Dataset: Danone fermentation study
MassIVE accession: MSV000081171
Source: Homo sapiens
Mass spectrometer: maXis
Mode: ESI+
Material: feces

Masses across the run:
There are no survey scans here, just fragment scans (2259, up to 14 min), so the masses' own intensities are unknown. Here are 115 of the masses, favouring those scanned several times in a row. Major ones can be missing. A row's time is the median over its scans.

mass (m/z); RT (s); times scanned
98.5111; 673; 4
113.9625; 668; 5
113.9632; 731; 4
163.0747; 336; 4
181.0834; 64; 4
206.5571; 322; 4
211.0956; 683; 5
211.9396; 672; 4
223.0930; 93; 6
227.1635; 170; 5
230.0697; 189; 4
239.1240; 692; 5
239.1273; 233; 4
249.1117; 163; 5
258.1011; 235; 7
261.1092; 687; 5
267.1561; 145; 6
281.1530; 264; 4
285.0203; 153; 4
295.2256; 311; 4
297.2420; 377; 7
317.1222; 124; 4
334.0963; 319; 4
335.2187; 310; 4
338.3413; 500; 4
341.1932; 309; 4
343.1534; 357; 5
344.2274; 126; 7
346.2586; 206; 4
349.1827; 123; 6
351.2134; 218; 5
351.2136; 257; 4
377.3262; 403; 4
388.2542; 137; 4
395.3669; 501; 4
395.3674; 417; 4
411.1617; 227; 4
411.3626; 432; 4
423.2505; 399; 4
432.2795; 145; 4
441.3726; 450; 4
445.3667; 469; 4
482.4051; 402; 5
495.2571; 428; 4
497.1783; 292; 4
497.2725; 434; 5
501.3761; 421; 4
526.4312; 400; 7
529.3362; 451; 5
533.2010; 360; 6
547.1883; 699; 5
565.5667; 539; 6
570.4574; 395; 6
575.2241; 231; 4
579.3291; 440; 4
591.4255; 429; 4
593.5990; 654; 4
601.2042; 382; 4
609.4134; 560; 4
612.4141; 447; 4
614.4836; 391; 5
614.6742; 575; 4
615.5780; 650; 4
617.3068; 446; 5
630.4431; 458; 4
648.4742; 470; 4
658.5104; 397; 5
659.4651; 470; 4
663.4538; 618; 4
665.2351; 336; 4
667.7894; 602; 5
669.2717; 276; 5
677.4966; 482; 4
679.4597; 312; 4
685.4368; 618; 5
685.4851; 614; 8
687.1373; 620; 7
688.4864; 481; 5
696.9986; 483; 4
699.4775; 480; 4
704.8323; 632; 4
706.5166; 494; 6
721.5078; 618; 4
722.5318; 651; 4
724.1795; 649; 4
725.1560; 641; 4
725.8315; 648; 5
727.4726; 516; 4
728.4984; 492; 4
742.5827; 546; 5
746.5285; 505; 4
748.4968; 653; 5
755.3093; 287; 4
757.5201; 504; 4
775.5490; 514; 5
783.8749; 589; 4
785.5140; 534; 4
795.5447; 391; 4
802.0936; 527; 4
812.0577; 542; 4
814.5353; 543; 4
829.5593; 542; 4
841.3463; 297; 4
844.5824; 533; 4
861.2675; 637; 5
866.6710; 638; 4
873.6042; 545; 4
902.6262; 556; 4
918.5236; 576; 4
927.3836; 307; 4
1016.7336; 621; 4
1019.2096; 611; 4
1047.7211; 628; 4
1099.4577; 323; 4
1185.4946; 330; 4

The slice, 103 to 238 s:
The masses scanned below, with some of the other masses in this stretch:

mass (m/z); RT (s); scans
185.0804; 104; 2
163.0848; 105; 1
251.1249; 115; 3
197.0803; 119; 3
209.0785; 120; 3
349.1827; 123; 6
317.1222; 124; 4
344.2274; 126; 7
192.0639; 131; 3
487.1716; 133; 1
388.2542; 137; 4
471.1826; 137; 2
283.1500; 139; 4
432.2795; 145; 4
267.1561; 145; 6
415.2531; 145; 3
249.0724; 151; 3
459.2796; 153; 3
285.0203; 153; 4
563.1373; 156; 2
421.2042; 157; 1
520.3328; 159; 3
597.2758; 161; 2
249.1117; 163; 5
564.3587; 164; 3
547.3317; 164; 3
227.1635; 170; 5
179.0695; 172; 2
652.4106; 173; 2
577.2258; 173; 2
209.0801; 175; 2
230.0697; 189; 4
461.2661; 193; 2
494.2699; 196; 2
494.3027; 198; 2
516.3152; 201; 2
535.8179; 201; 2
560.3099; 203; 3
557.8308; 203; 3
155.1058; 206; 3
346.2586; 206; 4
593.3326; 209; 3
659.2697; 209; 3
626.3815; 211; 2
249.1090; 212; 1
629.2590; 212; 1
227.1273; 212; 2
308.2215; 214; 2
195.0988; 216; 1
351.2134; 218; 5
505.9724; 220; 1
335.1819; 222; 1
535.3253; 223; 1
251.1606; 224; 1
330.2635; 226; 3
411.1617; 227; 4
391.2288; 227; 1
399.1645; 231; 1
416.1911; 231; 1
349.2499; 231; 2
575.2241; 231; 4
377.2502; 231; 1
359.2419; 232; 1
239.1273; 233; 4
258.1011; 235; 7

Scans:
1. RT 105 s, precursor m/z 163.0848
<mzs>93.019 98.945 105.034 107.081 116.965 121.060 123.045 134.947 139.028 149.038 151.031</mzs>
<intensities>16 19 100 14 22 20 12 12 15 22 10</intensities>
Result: Not annotated.

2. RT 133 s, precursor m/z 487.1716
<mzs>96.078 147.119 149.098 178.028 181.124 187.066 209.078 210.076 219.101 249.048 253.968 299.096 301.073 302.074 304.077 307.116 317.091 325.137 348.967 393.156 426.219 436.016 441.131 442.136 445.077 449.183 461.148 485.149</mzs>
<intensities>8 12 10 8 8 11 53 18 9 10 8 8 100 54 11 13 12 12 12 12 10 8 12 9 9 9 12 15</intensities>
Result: Mass differences fit C2H6O to 441.131.

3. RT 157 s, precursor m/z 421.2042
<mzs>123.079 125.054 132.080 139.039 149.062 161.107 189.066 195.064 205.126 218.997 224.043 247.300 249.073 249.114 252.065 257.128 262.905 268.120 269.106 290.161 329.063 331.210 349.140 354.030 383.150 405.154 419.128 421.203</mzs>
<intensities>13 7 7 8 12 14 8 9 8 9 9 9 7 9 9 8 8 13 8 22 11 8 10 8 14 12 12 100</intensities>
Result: Fragments with one fitting formula: 161.107 C10H13N2+, 139.039 C7H7O3+, 132.080 C9H10N+.

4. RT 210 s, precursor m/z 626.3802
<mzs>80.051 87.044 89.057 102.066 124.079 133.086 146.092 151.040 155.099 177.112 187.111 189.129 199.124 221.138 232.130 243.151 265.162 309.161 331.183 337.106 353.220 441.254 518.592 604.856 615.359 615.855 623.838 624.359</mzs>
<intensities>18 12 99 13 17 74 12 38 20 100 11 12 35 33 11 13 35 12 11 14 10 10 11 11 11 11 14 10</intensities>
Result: Fragments with one fitting formula: 146.092 C5H12N3O2+, 102.066 C3H8N3O+, 87.044 C4H7O2+.

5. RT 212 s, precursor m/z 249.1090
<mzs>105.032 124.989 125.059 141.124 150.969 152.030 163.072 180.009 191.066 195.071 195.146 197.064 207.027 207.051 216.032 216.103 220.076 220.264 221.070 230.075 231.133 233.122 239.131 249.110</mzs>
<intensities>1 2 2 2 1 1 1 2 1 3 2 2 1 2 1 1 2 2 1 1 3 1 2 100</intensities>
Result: Best ion formula, uncertain: C12H18NaO4+. A better scan would help confirm this.

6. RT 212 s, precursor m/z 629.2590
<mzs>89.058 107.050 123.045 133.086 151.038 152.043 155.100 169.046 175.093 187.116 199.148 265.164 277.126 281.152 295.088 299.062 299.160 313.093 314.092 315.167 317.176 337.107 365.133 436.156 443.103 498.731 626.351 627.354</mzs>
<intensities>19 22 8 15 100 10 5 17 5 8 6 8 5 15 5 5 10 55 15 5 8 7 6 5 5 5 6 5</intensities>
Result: Fragments with one fitting formula: 133.086 C6H13O3+, 123.045 C7H7O2+, 107.050 C7H7O+. Commonly read as 133.086 (polyethylene glycol unit), though other structures fit.

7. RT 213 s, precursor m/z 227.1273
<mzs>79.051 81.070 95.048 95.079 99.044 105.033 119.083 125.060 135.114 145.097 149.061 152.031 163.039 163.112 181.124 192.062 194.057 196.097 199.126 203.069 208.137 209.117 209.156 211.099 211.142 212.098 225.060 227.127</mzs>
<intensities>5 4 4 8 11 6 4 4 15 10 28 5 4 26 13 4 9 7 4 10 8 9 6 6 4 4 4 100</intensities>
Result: Best ion formula, uncertain: C12H19O4+.

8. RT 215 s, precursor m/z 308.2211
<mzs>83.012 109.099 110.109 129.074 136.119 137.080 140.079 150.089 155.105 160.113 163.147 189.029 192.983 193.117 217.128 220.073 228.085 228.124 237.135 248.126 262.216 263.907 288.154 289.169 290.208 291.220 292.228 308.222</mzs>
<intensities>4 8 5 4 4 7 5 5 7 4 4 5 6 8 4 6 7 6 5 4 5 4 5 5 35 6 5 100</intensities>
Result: Ion formula C18H30NO3+; adduct and structure open. A better scan would help confirm this.

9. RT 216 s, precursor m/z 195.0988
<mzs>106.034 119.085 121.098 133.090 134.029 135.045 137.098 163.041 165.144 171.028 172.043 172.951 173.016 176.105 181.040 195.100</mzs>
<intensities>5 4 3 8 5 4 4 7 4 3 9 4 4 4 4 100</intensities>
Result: Best ion formula, uncertain: C9H16NaO3+. A better scan would help confirm this.

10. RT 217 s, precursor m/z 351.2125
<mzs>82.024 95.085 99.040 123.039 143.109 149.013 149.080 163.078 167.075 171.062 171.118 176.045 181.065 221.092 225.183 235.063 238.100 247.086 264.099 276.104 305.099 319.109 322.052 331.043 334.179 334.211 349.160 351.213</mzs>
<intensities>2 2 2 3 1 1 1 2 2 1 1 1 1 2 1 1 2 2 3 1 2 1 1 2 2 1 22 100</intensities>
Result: Best ion formula, uncertain: C18H32NaO5+. A better scan would help confirm this.

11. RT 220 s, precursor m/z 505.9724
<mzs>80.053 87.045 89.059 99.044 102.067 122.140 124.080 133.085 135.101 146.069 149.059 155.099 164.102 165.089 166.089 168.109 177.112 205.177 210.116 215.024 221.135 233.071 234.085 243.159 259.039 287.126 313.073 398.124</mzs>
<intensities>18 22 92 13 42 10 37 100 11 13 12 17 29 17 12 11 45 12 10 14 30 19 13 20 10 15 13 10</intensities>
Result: Fragments with one fitting formula: 135.101 C6H15O3+, 89.059 C4H9O2+, 87.045 C4H7O2+. Commonly read as 89.059 (polyethylene glycol unit), though other structures fit.

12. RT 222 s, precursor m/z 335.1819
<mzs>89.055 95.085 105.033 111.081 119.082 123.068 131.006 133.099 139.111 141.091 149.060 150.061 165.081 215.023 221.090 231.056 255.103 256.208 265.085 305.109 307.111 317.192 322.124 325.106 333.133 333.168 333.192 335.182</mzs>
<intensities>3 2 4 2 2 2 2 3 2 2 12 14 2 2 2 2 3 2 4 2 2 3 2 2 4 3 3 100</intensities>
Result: Best ion formula, uncertain: C17H28NaO5+. Another ion of the same compound would help confirm this.

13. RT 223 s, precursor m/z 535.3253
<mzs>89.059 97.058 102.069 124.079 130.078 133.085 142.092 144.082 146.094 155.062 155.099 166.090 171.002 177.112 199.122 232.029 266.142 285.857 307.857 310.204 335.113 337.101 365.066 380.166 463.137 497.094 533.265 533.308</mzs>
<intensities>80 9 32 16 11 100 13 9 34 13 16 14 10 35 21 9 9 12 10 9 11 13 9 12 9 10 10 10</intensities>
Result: Fragments with one fitting formula: 89.059 C4H9O2+. Commonly read as 89.059 (polyethylene glycol unit), though other structures fit.

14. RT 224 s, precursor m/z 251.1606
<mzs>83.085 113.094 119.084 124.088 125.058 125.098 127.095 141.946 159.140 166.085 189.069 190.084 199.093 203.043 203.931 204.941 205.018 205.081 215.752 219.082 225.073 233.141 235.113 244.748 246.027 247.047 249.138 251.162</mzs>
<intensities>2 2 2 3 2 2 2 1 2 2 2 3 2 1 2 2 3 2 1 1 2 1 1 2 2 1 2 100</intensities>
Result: Best ion formula, uncertain: C13H24NaO3+. A better scan would help confirm this.

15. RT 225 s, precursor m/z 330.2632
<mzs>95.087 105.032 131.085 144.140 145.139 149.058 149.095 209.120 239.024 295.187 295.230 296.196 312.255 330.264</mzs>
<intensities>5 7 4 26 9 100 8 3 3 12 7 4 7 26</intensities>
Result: Best ion formula, uncertain: C18H36NO4+. Some main peaks are unassigned, so the spectrum may be mixed.

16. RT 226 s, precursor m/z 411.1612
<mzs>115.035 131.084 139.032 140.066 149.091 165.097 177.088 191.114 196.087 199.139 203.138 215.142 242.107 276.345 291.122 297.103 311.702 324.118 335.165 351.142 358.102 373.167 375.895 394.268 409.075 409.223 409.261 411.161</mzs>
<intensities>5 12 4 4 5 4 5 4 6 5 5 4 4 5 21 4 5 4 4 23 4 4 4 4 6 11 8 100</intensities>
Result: Best ion formula, uncertain: C18H28NaO9+. A better scan would help confirm this.

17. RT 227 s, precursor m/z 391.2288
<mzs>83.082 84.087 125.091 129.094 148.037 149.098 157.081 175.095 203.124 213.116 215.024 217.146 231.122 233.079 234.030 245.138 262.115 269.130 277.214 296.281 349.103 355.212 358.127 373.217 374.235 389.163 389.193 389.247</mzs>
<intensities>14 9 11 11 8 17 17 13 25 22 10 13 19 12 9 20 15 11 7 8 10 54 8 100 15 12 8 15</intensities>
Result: Best ion formula, uncertain: C20H33F2O5+. A better scan would help confirm this.

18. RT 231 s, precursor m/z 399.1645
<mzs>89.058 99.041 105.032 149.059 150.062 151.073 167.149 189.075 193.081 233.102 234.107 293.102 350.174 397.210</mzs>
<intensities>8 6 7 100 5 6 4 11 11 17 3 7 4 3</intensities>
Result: Best ion formula, uncertain: C19H27O9+. A better scan would help confirm this. Estimated probability 0.81.
Fragment ions:
149.059 = C9H9O2+
189.075 = C8H13O5+
233.102 = C10H17O6+
293.102 = C15H17O6+

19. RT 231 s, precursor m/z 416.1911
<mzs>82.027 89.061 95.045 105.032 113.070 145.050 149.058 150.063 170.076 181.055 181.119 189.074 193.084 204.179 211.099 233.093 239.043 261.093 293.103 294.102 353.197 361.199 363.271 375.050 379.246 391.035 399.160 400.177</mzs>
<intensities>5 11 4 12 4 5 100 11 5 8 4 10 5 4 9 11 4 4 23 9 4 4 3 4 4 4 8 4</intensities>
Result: Best ion formula, uncertain: C20H26N5O5+. A better scan would help confirm this. Estimated probability 0.82.
Fragment ions:
105.032 = C7H5O+
149.058 = C7H7N3O+•
181.119 = C6H17N2O4+
233.093 = C12H13N2O3+
293.103 = C18H15NO3+•

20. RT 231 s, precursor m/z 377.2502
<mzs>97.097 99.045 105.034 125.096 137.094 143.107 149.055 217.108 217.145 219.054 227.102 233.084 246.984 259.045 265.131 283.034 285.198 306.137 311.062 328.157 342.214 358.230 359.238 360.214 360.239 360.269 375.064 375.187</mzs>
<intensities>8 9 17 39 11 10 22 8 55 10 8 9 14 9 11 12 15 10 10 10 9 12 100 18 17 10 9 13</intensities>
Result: Mass differences fit H2O to 359.238. Fragments with one fitting formula: 143.107 C8H15O2+, 125.096 C8H13O+, 99.045 C5H7O2+.

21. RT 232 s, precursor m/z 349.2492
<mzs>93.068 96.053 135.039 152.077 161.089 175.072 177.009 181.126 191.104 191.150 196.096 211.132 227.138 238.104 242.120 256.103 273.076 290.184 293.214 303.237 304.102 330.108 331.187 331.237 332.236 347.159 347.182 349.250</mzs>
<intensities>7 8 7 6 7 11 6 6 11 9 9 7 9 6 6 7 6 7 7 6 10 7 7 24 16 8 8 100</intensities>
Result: Best ion formula, uncertain: C20H33N2O3+.

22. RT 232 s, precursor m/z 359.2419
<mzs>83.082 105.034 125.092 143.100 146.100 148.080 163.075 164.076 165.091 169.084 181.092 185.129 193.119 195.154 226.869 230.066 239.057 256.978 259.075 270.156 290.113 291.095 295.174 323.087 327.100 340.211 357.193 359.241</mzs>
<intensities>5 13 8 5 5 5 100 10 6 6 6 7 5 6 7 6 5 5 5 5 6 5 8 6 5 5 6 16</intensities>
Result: Best ion formula, uncertain: C19H35O6+. Another ion of the same compound would help confirm this. Estimated probability 0.53.
Fragment ions:
105.034 = C7H5O+
163.075 = C10H11O2+
165.091 = C10H13O2+
359.241 = precursor

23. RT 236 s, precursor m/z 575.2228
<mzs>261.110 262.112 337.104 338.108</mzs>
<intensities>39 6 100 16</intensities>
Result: Best ion formula, uncertain: C31H36NaO9+. Estimated probability 0.60.
Fragment ions:
261.110 = C13H18NaO4+
337.104 = C18H18NaO5+

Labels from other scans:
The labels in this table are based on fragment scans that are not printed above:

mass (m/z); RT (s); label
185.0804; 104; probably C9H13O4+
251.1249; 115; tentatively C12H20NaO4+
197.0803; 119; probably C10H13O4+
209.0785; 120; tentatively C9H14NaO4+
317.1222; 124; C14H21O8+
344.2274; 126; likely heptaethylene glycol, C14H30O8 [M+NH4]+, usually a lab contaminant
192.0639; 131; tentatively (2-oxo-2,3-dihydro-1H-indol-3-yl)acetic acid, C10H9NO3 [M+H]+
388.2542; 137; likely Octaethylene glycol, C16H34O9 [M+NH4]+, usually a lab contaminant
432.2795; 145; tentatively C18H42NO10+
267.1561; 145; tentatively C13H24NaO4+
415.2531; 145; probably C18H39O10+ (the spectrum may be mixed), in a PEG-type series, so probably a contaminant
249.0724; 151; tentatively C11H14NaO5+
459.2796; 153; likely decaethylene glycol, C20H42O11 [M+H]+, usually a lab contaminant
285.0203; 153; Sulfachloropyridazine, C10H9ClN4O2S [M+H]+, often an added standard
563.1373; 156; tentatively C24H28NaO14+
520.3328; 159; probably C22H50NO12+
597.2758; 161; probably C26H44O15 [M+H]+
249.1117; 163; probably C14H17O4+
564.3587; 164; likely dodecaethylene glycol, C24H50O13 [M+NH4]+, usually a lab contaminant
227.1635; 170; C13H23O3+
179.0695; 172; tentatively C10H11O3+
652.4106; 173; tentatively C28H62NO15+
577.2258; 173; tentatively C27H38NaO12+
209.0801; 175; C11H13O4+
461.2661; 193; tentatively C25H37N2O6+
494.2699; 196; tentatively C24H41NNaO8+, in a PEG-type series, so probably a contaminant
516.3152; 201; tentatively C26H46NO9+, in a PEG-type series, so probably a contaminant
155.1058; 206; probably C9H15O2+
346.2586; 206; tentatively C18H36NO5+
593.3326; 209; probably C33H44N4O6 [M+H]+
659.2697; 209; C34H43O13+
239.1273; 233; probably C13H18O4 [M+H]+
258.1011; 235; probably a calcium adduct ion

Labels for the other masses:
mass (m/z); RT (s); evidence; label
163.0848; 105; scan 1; unassigned
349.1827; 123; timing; probably [M+Na]+ of the molecule that gives 344.2274 (likely heptaethylene glycol), usually a lab contaminant
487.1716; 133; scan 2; unassigned
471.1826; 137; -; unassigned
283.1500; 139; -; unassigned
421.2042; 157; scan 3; unassigned
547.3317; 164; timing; probably [M+H]+ of the molecule that gives 564.3587 (likely dodecaethylene glycol), usually a lab contaminant
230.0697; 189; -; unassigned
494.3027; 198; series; likely an ethoxylated polymer, one of a series with steps of C2H4O
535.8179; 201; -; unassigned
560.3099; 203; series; likely an ethoxylated polymer, one of a series with steps of C2H4O
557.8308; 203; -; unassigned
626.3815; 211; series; likely an ethoxylated polymer, one of a series with steps of C2H4O
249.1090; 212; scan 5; tentatively C12H18NaO4+
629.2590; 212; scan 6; unassigned
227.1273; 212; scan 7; tentatively C12H19O4+
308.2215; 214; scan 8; probably C18H30NO3+
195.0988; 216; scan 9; tentatively C9H16NaO3+
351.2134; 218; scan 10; tentatively C18H32NaO5+
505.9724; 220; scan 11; unassigned
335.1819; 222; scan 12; tentatively C17H28NaO5+
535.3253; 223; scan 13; unassigned
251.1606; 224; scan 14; tentatively C13H24NaO3+
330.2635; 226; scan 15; tentatively C18H36NO4+ (the spectrum may be mixed)
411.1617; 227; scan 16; tentatively C18H28NaO9+
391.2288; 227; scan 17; tentatively C20H33F2O5+
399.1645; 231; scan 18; tentatively C19H27O9+
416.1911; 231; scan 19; tentatively C20H26N5O5+
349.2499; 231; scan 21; tentatively C20H33N2O3+
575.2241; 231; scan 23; tentatively C31H36NaO9+
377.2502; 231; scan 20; unassigned
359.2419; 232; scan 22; tentatively C19H35O6+

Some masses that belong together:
- At 126 s, 2 masses probably come from one molecule, likely heptaethylene glycol (C14H30O8), usually a lab contaminant: 344.2274 [M+NH4]+ and 349.1827 [M+Na]+.
- At 164 s, 2 masses probably come from one molecule, likely dodecaethylene glycol (C24H50O13), usually a lab contaminant: 564.3587 [M+NH4]+ and 547.3317 [M+H]+.